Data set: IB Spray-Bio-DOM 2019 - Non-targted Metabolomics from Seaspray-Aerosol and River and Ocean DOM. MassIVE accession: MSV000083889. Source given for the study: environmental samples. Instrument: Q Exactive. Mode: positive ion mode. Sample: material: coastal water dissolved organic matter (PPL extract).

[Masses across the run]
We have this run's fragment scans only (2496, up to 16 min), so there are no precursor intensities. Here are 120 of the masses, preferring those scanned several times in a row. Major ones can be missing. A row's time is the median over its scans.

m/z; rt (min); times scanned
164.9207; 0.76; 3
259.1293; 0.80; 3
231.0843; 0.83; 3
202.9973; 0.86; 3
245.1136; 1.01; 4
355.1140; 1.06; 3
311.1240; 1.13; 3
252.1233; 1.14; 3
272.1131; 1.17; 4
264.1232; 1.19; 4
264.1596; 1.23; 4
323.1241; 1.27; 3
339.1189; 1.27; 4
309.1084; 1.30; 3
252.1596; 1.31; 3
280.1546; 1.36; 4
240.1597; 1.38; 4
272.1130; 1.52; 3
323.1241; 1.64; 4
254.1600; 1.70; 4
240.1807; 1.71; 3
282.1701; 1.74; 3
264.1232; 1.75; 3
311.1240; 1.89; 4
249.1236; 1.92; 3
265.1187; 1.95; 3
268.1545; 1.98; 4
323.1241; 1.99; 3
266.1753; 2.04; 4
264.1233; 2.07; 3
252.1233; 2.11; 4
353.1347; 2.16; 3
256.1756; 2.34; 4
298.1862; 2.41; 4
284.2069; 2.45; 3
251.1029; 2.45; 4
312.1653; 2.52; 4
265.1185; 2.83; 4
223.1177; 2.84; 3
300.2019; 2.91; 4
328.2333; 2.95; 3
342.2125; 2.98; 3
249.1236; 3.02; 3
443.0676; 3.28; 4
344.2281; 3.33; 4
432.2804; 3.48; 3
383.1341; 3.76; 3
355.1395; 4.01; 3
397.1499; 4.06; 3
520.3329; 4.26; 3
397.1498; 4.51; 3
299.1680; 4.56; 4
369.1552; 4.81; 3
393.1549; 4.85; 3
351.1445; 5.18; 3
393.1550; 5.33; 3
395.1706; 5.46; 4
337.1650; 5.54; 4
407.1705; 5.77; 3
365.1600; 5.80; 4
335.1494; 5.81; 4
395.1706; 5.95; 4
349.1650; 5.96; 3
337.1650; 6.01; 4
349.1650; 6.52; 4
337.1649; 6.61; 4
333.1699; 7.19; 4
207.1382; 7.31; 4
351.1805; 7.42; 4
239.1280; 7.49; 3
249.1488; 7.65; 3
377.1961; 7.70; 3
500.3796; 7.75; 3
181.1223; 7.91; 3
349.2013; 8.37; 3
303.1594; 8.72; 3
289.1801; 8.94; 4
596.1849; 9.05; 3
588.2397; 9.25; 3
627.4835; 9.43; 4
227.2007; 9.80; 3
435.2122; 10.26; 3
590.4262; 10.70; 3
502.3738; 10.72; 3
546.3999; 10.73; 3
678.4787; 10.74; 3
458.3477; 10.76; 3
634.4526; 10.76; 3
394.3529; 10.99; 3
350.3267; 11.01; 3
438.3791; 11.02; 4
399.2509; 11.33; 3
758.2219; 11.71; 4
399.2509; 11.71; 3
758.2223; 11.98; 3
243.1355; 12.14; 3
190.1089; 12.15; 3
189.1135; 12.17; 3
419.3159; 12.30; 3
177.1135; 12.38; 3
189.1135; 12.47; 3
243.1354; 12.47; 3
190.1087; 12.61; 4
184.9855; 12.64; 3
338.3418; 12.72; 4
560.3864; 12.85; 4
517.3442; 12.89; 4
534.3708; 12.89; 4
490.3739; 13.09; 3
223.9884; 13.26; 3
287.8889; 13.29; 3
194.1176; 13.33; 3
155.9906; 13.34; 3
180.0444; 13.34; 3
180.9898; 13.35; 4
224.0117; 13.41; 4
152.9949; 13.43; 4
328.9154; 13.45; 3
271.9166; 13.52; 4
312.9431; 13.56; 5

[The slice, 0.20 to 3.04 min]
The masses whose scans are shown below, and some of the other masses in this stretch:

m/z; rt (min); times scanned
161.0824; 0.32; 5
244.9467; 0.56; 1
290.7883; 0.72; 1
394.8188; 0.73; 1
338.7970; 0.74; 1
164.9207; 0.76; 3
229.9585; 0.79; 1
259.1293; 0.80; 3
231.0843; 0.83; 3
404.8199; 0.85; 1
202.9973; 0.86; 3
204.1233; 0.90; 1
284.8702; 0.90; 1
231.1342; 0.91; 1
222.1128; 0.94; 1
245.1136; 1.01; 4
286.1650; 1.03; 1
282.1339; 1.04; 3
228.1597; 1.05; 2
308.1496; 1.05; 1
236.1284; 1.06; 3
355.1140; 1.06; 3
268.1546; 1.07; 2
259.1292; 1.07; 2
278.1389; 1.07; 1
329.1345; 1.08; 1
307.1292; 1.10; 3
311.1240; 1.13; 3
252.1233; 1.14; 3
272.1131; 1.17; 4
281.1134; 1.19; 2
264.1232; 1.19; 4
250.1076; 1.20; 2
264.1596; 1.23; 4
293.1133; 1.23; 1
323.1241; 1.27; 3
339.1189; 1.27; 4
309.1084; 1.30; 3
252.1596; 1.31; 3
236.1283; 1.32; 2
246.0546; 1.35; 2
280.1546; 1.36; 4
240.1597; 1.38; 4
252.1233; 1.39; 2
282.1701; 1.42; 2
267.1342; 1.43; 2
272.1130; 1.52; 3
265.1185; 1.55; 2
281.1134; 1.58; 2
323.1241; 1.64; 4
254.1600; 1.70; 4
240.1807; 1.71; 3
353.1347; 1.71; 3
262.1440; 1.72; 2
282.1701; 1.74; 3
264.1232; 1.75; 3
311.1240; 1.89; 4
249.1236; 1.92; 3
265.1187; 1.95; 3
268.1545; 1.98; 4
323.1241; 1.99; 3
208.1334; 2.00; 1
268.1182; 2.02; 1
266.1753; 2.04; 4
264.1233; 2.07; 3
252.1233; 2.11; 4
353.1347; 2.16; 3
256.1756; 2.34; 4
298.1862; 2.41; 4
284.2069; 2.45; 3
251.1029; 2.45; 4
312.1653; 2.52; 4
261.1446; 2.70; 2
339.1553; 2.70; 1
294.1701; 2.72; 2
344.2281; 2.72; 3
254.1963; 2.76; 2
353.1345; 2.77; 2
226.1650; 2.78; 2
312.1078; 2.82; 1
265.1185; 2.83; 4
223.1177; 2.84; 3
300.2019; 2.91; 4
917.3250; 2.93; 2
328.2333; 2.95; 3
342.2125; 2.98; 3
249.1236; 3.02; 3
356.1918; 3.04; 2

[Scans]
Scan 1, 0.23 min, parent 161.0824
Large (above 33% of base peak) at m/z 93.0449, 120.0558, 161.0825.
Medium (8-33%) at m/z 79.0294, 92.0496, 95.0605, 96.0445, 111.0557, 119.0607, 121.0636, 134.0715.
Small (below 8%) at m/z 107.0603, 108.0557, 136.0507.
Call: Composition C8H9N4+; not identified further.
Annotated peaks: m/z 161.0825 C8H9N4+ (precursor); m/z 134.0715 C7H8N3+ (loss of HCN); m/z 121.0636 C6H7N3+•; m/z 120.0558 C6H6N3+ (loss of C2H3N); m/z 119.0607 C7H7N2+ (loss of CH2N2); m/z 108.0557 C5H6N3+ (loss of C3H3N); m/z 107.0603 C6H7N2+ (loss of C2H2N2); m/z 95.0605 C5H7N2+ (loss of C3H2N2); m/z 93.0449 C5H5N2+ (loss of C3H4N2); m/z 92.0496 C6H6N+ (loss of C2H3N3); m/z 79.0294 C4H3N2+ (loss of C4H6N2)

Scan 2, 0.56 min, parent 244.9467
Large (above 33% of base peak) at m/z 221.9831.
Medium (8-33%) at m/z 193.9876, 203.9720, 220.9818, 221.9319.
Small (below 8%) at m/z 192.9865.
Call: Likely inorganic or metal-containing ion.

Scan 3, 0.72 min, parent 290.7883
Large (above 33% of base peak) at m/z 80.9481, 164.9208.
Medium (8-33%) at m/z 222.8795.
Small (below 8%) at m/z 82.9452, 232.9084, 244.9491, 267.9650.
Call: Likely inorganic or metal-containing ion.

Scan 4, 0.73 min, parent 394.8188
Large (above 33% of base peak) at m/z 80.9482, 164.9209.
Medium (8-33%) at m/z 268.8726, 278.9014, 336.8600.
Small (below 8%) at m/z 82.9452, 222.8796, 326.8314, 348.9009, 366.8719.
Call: Likely inorganic or metal-containing ion.

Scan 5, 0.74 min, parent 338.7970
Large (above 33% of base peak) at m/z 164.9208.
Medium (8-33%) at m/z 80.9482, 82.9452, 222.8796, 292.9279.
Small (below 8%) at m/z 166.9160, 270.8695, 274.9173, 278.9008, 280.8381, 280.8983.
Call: Likely inorganic or metal-containing ion.

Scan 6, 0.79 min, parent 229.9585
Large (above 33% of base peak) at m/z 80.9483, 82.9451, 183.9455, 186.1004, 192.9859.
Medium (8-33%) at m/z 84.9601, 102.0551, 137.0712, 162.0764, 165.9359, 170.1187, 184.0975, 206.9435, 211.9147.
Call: Likely inorganic or metal-containing ion. This scan alone may not settle the call.

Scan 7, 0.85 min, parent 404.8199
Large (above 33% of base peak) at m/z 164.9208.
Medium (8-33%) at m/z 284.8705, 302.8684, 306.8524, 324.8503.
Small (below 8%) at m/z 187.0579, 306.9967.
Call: Likely inorganic or metal-containing ion.

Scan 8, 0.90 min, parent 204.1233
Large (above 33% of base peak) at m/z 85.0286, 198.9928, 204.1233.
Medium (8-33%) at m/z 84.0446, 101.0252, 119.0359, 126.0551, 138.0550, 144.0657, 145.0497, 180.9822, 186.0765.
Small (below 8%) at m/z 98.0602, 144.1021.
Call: Composition C9H18NO4+; not identified further. This scan alone may not settle the call.
Annotated peaks: m/z 204.1233 C9H18NO4+ (precursor); m/z 145.0497 C6H9O4+ (loss of C3H9N); m/z 144.1021 C7H14NO2+ (loss of C2H4O2); m/z 144.0657 C6H10NO3+ (loss of C3H8O); m/z 138.0550 C7H8NO2+; m/z 126.0551 C6H8NO2+; m/z 98.0602 C5H8NO+ (loss of C4H10O3); m/z 85.0286 C4H5O2+ (loss of C5H13NO2); m/z 84.0446 C4H6NO+ (loss of C5H12O3)

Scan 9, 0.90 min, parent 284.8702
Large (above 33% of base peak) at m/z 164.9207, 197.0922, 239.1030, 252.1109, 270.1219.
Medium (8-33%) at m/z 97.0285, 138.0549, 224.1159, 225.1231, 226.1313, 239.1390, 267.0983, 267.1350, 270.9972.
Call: No annotation.

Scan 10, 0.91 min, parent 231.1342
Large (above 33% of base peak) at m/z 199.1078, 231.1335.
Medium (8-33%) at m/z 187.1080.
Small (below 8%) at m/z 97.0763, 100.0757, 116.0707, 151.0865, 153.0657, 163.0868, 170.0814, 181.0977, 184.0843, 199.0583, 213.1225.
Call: Likely formula C10H18N2O4 ([M+H]+, ion C10H19N2O4+).
Annotated peaks: m/z 231.1335 C10H19N2O4+ (precursor); m/z 199.1078 C9H15N2O3+ (loss of CH4O); m/z 187.1080 C8H15N2O3+ (loss of C2H4O); m/z 163.0868 C9H11N2O+; m/z 151.0865 C8H11N2O+
Chance of each structure for C10H18N2O4 [M+H]+: COC1=C(NCCO)CC(O)(CO)CC1=N (in silico) (21%); something else (79%)

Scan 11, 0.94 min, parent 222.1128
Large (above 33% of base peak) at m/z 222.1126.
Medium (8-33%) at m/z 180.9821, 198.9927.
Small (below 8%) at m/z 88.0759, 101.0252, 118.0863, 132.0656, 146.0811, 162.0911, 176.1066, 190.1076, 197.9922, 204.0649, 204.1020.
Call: Composition C12H16NO3+; not identified further. This scan alone may not settle the call.
Annotated peaks: m/z 222.1126 C12H16NO3+ (precursor); m/z 204.1020 C12H14NO2+ (loss of H2O); m/z 176.1066 C11H14NO+ (loss of CH2O2); m/z 162.0911 C10H12NO+ (loss of C2H4O2); m/z 146.0811 C6H12NO3+ (loss of C6H4); m/z 132.0656 C5H10NO3+ (loss of C7H6); m/z 118.0863 C5H12NO2+ (loss of C7H4O); m/z 88.0759 C4H10NO+ (loss of C8H6O2)

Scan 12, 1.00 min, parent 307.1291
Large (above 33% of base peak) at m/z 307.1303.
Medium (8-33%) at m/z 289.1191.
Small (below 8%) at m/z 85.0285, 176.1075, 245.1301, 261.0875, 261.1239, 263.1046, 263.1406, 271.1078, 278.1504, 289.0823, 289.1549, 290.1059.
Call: Composition C15H19N2O5+; not identified further.
Annotated peaks: m/z 307.1303 C15H19N2O5+ (precursor); m/z 289.1191 C15H17N2O4+ (loss of H2O); m/z 271.1078 C15H15N2O3+ (loss of 2 H2O); m/z 261.1239 C14H17N2O3+ (loss of CH2O2); m/z 261.0875 C13H13N2O4+ (loss of C2H6O); m/z 176.1075 C11H14NO+ (loss of C4H5NO4); m/z 85.0285 C4H5O2+

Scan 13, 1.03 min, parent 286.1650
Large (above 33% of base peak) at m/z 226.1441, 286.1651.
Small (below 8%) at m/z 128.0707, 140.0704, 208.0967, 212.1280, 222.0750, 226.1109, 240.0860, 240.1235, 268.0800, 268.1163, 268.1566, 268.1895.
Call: Composition C14H24NO5+; not identified further.
Annotated peaks: m/z 286.1651 C14H24NO5+ (precursor); m/z 240.1235 C12H18NO4+ (loss of C2H6O); m/z 226.1441 C12H20NO3+ (loss of C2H4O2)

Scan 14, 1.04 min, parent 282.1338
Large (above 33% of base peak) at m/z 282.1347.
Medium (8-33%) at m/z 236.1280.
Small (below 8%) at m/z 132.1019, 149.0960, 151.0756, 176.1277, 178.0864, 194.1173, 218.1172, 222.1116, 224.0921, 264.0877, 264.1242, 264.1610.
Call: Likely formula C14H19NO5 ([M+H]+, ion C14H20NO5+).
Annotated peaks: m/z 282.1347 C14H20NO5+ (precursor); m/z 264.1242 C14H18NO4+ (loss of H2O); m/z 236.1280 C13H18NO3+ (loss of CH2O2); m/z 224.0921 C11H14NO4+ (loss of C3H6O); m/z 218.1172 C13H16NO2+ (loss of CH2O2 + H2O); m/z 194.1173 C11H16NO2+ (loss of C3H4O3); m/z 178.0864 C10H12NO2+ (loss of C4H8O3); m/z 151.0756 C9H11O2+ (loss of C5H9NO3); m/z 149.0960 C10H13O+ (loss of C4H7NO4); m/z 132.1019 C6H14NO2+ (loss of C8H6O3)
Chance of each structure for C14H19NO5 [M+H]+: CC(=O)CC(C)NC(Cc1ccc(O)c(O)c1)C(=O)O (26%); something else (74%)

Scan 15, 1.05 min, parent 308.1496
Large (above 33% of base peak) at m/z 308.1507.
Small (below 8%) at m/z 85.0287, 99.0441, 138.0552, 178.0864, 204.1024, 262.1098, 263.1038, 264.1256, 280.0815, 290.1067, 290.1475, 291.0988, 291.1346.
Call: Best ion formula, uncertain: C16H22NO5+. The call may need more than this one scan.

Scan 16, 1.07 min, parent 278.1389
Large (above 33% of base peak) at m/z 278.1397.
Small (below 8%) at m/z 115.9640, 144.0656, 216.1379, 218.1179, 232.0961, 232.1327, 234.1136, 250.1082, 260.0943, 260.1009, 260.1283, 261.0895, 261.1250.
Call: Composition C15H20NO4+; not identified further.
Annotated peaks: m/z 278.1397 C15H20NO4+ (precursor); m/z 260.1283 C15H18NO3+ (loss of H2O); m/z 250.1082 C13H16NO4+ (loss of C2H4); m/z 234.1136 C13H16NO3+ (loss of C2H4O); m/z 232.1327 C14H18NO2+ (loss of CH2O2); m/z 232.0961 C13H14NO3+ (loss of C2H6O); m/z 218.1179 C13H16NO2+ (loss of C2H4O2); m/z 216.1379 C14H18NO+ (loss of CH2O3); m/z 144.0656 C6H10NO3+ (loss of C9H10O)

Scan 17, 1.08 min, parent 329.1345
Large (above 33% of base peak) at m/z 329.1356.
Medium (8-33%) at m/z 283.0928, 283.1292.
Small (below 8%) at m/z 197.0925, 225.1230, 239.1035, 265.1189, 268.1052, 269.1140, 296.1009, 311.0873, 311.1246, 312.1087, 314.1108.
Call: Likely formula C14H20N2O7 ([M+H]+, ion C14H21N2O7+). Likely class: Carboxylic acids and derivatives.
Annotated peaks: m/z 329.1356 C14H21N2O7+ (precursor); m/z 314.1108 C13H18N2O7+•; m/z 312.1087 C14H18NO7+ (loss of NH3); m/z 311.1246 C14H19N2O6+ (loss of H2O); m/z 296.1009 C13H16N2O6+•; m/z 283.1292 C13H19N2O5+ (loss of CH2O2); m/z 283.0928 C12H15N2O6+ (loss of C2H6O); m/z 269.1140 C12H17N2O5+ (loss of C2H4O2); m/z 268.1052 C12H16N2O5+•; m/z 265.1189 C13H17N2O4+ (loss of CH2O2 + H2O); m/z 239.1035 C11H15N2O4+ (loss of C3H6O3); m/z 225.1230 C11H17N2O3+ (loss of C3H4O4); m/z 197.0925 C9H13N2O3+ (loss of C5H8O4)

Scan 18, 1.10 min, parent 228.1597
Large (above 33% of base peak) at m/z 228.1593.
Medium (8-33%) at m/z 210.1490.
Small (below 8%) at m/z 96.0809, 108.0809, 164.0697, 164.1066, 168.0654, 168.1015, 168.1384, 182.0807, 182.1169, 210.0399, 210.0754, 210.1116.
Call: Composition C12H22NO3+; not identified further.
Annotated peaks: m/z 228.1593 C12H22NO3+ (precursor); m/z 210.1490 C12H20NO2+ (loss of H2O); m/z 182.1169 C10H16NO2+ (loss of C2H6O); m/z 168.1384 C10H18NO+ (loss of C2H4O2); m/z 168.1015 C9H14NO2+ (loss of C3H8O); m/z 164.1066 C10H14NO+; m/z 108.0809 C7H10N+ (loss of C5H12O3); m/z 96.0809 C6H10N+ (loss of C6H12O3)

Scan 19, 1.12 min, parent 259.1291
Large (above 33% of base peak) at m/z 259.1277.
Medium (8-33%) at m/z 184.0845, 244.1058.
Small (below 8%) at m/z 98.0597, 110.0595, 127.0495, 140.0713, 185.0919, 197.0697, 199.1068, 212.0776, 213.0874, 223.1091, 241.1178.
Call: Likely formula C11H18N2O5 ([M+H]+, ion C11H19N2O5+).
Annotated peaks: m/z 259.1277 C11H19N2O5+ (precursor); m/z 244.1058 C10H16N2O5+•; m/z 241.1178 C11H17N2O4+ (loss of H2O); m/z 213.0874 C9H13N2O4+ (loss of C2H6O); m/z 185.0919 C8H13N2O3+ (loss of C3H6O2); m/z 184.0845 C8H12N2O3+•; m/z 140.0713 C7H10NO2+ (loss of C4H9NO3); m/z 127.0495 C5H7N2O2+ (loss of C6H12O3); m/z 110.0595 C6H8NO+ (loss of C5H11NO4); m/z 98.0597 C5H8NO+ (loss of C6H11NO4)

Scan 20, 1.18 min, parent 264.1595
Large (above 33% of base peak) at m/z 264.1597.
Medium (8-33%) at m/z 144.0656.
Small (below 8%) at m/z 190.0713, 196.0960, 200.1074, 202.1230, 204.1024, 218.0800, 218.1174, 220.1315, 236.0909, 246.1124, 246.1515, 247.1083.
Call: Composition C15H22NO3+; not identified further.
Annotated peaks: m/z 264.1597 C15H22NO3+ (precursor); m/z 218.1174 C13H16NO2+ (loss of C2H6O); m/z 204.1024 C12H14NO2+ (loss of C3H8O); m/z 200.1074 C13H14NO+; m/z 144.0656 C6H10NO3+ (loss of C9H12)

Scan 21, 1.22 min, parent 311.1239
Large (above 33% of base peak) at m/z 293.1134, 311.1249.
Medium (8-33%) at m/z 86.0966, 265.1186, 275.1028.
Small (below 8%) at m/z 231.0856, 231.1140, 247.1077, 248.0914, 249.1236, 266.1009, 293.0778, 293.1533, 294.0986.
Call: Likely formula C14H18N2O6 ([M+H]+, ion C14H19N2O6+).
Annotated peaks: m/z 311.1249 C14H19N2O6+ (precursor); m/z 293.1134 C14H17N2O5+ (loss of H2O); m/z 275.1028 C14H15N2O4+ (loss of 2 H2O); m/z 265.1186 C13H17N2O4+ (loss of CH2O2); m/z 249.1236 C13H17N2O3+ (loss of CH2O3); m/z 248.0914 C13H14NO4+ (loss of CH5NO2); m/z 247.1077 C13H15N2O3+ (loss of CH2O2 + H2O); m/z 231.1140 C13H15N2O2+ (loss of CH4O4); m/z 231.0856 C10H15O6+ (loss of C4H4N2); m/z 86.0966 C5H12N+

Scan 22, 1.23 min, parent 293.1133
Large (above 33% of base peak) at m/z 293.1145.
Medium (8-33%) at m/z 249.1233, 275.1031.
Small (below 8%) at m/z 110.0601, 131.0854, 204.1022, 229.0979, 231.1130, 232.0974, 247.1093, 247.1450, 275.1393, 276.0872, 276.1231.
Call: Composition C14H17N2O5+; not identified further.
Annotated peaks: m/z 293.1145 C14H17N2O5+ (precursor); m/z 276.0872 C14H14NO5+ (loss of NH3); m/z 275.1031 C14H15N2O4+ (loss of H2O); m/z 249.1233 C13H17N2O3+ (loss of CO2); m/z 232.0974 C13H14NO3+ (loss of CH3NO2); m/z 231.1130 C13H15N2O2+ (loss of CH2O3); m/z 229.0979 C13H13N2O2+ (loss of CH2O2 + H2O); m/z 204.1022 C12H14NO2+ (loss of C2H3NO3); m/z 131.0854 C10H11+ (loss of C4H6N2O5); m/z 110.0601 C6H8NO+ (loss of C8H9NO4)

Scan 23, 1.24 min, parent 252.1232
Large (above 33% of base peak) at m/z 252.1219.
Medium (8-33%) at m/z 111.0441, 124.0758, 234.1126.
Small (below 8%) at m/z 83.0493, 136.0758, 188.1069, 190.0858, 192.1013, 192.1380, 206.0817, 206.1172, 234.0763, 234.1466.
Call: Composition C13H18NO4+; not identified further.
Annotated peaks: m/z 252.1219 C13H18NO4+ (precursor); m/z 234.1126 C13H16NO3+ (loss of H2O); m/z 206.1172 C12H16NO2+ (loss of CH2O2); m/z 206.0817 C11H12NO3+ (loss of C2H6O); m/z 192.1013 C11H14NO2+ (loss of C2H4O2); m/z 190.0858 C11H12NO2+ (loss of C2H6O2); m/z 188.1069 C12H14NO+ (loss of CH2O2 + H2O); m/z 136.0758 C8H10NO+ (loss of C5H8O3); m/z 124.0758 C7H10NO+ (loss of C6H8O3); m/z 111.0441 C6H7O2+ (loss of C7H11NO2); m/z 83.0493 C5H7O+ (loss of C8H11NO3)

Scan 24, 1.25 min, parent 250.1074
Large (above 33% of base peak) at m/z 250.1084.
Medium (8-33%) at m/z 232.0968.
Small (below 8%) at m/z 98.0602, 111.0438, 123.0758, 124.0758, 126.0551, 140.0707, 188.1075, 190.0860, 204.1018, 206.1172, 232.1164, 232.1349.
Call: Composition C13H16NO4+; not identified further.
Annotated peaks: m/z 250.1084 C13H16NO4+ (precursor); m/z 232.0968 C13H14NO3+ (loss of H2O); m/z 206.1172 C12H16NO2+ (loss of CO2); m/z 204.1018 C12H14NO2+ (loss of CH2O2); m/z 190.0860 C11H12NO2+ (loss of C2H4O2); m/z 188.1075 C12H14NO+ (loss of CH2O3); m/z 140.0707 C7H10NO2+ (loss of C6H6O2); m/z 126.0551 C6H8NO2+ (loss of C7H8O2); m/z 124.0758 C7H10NO+ (loss of C6H6O3); m/z 111.0438 C6H7O2+ (loss of C7H9NO2); m/z 98.0602 C5H8NO+ (loss of C8H8O3)

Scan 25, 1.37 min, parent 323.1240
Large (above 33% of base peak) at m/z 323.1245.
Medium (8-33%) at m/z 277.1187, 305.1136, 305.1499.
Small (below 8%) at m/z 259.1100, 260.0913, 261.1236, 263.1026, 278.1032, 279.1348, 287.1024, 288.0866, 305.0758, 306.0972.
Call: Composition C15H19N2O6+; not identified further.
Annotated peaks: m/z 323.1245 C15H19N2O6+ (precursor); m/z 306.0972 C15H16NO6+ (loss of NH3); m/z 305.1136 C15H17N2O5+ (loss of H2O); m/z 288.0866 C15H14NO5+ (loss of H2O + NH3); m/z 287.1024 C15H15N2O4+ (loss of 2 H2O); m/z 279.1348 C14H19N2O4+ (loss of CO2); m/z 278.1032 C14H16NO5+ (loss of CH3NO); m/z 277.1187 C14H17N2O4+ (loss of CH2O2); m/z 263.1026 C13H15N2O4+ (loss of C2H4O2); m/z 261.1236 C14H17N2O3+ (loss of CH2O3); m/z 260.0913 C14H14NO4+ (loss of CH5NO2)

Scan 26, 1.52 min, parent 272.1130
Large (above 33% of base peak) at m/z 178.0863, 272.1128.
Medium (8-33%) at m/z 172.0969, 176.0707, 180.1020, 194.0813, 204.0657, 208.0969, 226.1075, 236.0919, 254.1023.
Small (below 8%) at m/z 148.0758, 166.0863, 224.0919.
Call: Likely formula C12H17NO6 ([M+H]+, ion C12H18NO6+).
Annotated peaks: m/z 272.1128 C12H18NO6+ (precursor); m/z 254.1023 C12H16NO5+ (loss of H2O); m/z 236.0919 C12H14NO4+ (loss of 2 H2O); m/z 226.1075 C11H16NO4+ (loss of CH2O2); m/z 224.0919 C11H14NO4+ (loss of CH4O2); m/z 208.0969 C11H14NO3+ (loss of CH2O2 + H2O); m/z 204.0657 C11H10NO3+; m/z 194.0813 C10H12NO3+ (loss of C2H6O3); m/z 180.1020 C10H14NO2+ (loss of C2H4O4); m/z 178.0863 C10H12NO2+ (loss of C2H6O4); m/z 176.0707 C10H10NO2+; m/z 172.0969 C8H14NO3+ (loss of C4H4O3); m/z 166.0863 C9H12NO2+ (loss of C3H6O4); m/z 148.0758 C9H10NO+ (loss of C3H8O5)

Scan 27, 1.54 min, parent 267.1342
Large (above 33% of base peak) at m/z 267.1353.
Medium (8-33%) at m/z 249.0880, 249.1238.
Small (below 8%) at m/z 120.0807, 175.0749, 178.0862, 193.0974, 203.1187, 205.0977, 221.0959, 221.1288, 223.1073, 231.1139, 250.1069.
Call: Likely formula C13H18N2O4 ([M+H]+, ion C13H19N2O4+).
Annotated peaks: m/z 267.1353 C13H19N2O4+ (precursor); m/z 250.1069 C13H16NO4+ (loss of NH3); m/z 249.1238 C13H17N2O3+ (loss of H2O); m/z 231.1139 C13H15N2O2+ (loss of 2 H2O); m/z 223.1073 C11H15N2O3+ (loss of C2H4O); m/z 221.1288 C12H17N2O2+ (loss of CH2O2); m/z 205.0977 C11H13N2O2+ (loss of C2H6O2); m/z 203.1187 C12H15N2O+ (loss of CH2O2 + H2O); m/z 193.0974 C10H13N2O2+ (loss of C3H6O2); m/z 178.0862 C10H12NO2+ (loss of C3H7NO2); m/z 175.0749 C11H11O2+ (loss of C2H8N2O2); m/z 120.0807 C8H10N+ (loss of C5H9NO4)

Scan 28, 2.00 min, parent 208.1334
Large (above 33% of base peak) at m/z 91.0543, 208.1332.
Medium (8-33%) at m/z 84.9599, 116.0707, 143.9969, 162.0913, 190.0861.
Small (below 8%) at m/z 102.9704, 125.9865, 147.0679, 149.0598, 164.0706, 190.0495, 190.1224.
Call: Composition C12H18NO2+; not identified further.
Annotated peaks: m/z 208.1332 C12H18NO2+ (precursor); m/z 190.1224 C12H16NO+ (loss of H2O); m/z 164.0706 C9H10NO2+ (loss of C3H8); m/z 162.0913 C10H12NO+ (loss of C2H6O); m/z 116.0707 C5H10NO2+ (loss of C7H8); m/z 91.0543 C7H7+ (loss of C5H11NO2)

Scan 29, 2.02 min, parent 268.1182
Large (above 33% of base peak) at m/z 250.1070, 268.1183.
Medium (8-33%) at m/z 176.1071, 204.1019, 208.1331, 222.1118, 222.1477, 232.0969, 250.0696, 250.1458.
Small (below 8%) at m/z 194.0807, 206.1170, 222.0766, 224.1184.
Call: Likely formula C13H17NO5 ([M+H]+, ion C13H18NO5+).
Annotated peaks: m/z 268.1183 C13H18NO5+ (precursor); m/z 250.1070 C13H16NO4+ (loss of H2O); m/z 232.0969 C13H14NO3+ (loss of 2 H2O); m/z 222.1118 C12H16NO3+ (loss of CH2O2); m/z 222.0766 C11H12NO4+ (loss of C2H6O); m/z 206.1170 C12H16NO2+ (loss of CH2O3); m/z 204.1019 C12H14NO2+ (loss of CH2O2 + H2O); m/z 194.0807 C10H12NO3+ (loss of C3H6O2); m/z 176.1071 C11H14NO+ (loss of C2H4O4)

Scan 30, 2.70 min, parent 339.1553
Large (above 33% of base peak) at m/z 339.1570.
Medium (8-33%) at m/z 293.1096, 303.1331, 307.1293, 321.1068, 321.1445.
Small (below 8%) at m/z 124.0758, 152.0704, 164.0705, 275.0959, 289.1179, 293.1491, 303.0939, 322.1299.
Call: Composition C16H23N2O6+; not identified further.
Annotated peaks: m/z 339.1570 C16H23N2O6+ (precursor); m/z 321.1445 C16H21N2O5+ (loss of H2O); m/z 307.1293 C15H19N2O5+ (loss of CH4O); m/z 293.1491 C15H21N2O4+ (loss of CH2O2); m/z 289.1179 C15H17N2O4+; m/z 164.0705 C9H10NO2+ (loss of C7H13NO4); m/z 152.0704 C8H10NO2+ (loss of C8H13NO4); m/z 124.0758 C7H10NO+
Chance of each structure for C16H22N2O6 [M+H]+: Pyriferine b, C=C1CCC(OC)C(=O)C1=C(O)C1(C)NC(=O)CCC(N)C(=O)O1 (13%); something else (87%)

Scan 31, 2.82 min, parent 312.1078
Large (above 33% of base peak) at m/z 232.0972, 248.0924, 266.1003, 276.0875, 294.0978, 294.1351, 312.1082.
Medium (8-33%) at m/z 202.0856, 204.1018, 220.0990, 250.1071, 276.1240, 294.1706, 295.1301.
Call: Likely formula C14H17NO7 ([M+H]+, ion C14H18NO7+).
Annotated peaks: m/z 312.1082 C14H18NO7+ (precursor); m/z 294.0978 C14H16NO6+ (loss of H2O); m/z 276.0875 C14H14NO5+ (loss of 2 H2O); m/z 250.1071 C13H16NO4+ (loss of CH2O3); m/z 248.0924 C13H14NO4+ (loss of CH2O2 + H2O); m/z 232.0972 C13H14NO3+ (loss of CH4O4); m/z 204.1018 C12H14NO2+ (loss of C2H4O5); m/z 202.0856 C12H12NO2+ (loss of C2H6O5)

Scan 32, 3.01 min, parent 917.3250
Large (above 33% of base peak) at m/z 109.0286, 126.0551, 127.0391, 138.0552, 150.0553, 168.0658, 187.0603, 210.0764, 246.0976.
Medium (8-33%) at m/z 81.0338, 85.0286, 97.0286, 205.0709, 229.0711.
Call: Likely formula C36H56N2O25 ([M+H]+, ion C36H57N2O25+).
Annotated peaks: m/z 246.0976 C10H16NO6+; m/z 229.0711 C10H13O6+; m/z 210.0764 C10H12NO4+; m/z 205.0709 C8H13O6+; m/z 187.0603 C8H11O5+; m/z 168.0658 C8H10NO3+; m/z 150.0553 C8H8NO2+; m/z 138.0552 C7H8NO2+; m/z 127.0391 C6H7O3+; m/z 126.0551 C6H8NO2+; m/z 109.0286 C6H5O2+; m/z 97.0286 C5H5O2+; m/z 85.0286 C4H5O2+; m/z 81.0338 C5H5O+

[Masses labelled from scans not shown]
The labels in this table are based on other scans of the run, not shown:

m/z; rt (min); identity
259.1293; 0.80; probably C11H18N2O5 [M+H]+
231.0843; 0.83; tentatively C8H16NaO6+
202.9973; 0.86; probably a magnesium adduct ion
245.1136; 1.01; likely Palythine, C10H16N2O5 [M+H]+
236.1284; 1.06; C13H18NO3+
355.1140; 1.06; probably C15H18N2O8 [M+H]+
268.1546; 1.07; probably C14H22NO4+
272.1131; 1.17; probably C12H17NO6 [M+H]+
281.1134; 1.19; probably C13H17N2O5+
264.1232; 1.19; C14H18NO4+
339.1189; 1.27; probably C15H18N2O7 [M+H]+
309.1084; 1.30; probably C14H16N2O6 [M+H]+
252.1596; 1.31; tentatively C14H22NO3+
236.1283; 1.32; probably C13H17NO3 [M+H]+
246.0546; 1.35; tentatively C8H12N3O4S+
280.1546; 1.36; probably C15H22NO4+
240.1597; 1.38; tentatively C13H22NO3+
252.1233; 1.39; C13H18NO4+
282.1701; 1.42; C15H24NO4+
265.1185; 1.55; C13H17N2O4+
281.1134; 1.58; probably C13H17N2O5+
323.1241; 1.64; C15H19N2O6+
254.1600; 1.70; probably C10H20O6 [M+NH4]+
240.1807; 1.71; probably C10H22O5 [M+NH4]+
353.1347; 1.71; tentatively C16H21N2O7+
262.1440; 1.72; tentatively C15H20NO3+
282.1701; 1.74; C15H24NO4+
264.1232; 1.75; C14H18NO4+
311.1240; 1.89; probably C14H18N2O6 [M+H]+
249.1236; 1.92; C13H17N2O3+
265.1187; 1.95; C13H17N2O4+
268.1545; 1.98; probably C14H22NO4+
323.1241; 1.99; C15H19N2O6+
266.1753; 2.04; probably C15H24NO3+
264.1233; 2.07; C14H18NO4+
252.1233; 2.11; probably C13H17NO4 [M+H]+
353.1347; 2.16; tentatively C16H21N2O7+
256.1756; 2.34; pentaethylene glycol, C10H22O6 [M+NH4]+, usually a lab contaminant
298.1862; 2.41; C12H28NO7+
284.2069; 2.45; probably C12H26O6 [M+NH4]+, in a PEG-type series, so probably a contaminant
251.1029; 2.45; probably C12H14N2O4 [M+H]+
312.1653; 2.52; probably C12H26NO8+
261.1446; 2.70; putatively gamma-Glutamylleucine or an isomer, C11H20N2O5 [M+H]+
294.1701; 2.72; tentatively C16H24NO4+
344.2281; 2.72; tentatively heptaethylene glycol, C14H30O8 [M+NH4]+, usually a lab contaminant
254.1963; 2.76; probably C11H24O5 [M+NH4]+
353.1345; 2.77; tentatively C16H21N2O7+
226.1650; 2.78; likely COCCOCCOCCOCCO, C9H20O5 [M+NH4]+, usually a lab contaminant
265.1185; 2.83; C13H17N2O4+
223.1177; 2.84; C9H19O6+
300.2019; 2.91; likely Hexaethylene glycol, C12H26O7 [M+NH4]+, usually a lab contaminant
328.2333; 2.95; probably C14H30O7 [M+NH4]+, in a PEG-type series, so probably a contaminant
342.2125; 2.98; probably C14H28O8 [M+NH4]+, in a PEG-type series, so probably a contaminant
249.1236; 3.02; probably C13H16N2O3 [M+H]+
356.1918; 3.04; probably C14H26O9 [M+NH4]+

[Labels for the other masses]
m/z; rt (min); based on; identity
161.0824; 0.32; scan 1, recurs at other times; C8H9N4+ (perhaps background, or a peak's tail)
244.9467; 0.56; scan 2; probably an inorganic or metal-containing ion
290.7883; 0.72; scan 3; probably an inorganic or metal-containing ion
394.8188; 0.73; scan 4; probably an inorganic or metal-containing ion
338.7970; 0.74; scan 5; probably an inorganic or metal-containing ion
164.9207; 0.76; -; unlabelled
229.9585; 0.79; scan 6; probably an inorganic or metal-containing ion
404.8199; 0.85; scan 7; probably an inorganic or metal-containing ion
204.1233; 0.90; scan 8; probably C9H18NO4+
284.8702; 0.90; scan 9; unlabelled
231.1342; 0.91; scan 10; probably C10H18N2O4 [M+H]+
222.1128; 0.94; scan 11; probably C12H16NO3+
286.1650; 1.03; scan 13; C14H24NO5+
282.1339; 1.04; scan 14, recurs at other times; probably C14H19NO5 [M+H]+ (perhaps background, or a peak's tail)
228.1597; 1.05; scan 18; C12H22NO3+
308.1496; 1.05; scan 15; tentatively C16H22NO5+
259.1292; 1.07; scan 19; probably C11H18N2O5 [M+H]+
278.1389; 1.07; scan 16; C15H20NO4+
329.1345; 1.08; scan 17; probably C14H20N2O7 [M+H]+
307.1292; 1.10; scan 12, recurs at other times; C15H19N2O5+ (perhaps background, or a peak's tail)
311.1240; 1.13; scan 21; probably C14H18N2O6 [M+H]+
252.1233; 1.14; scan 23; C13H18NO4+
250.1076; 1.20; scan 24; C13H16NO4+
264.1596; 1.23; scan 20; C15H22NO3+
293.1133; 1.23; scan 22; C14H17N2O5+
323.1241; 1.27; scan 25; C15H19N2O6+
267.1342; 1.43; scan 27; probably C13H18N2O4 [M+H]+
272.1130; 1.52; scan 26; probably C12H17NO6 [M+H]+
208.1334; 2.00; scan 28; C12H18NO2+
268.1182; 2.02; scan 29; probably C13H17NO5 [M+H]+
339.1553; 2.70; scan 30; C16H23N2O6+
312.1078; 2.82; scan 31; probably C14H17NO7 [M+H]+
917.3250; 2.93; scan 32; probably C36H56N2O25 [M+H]+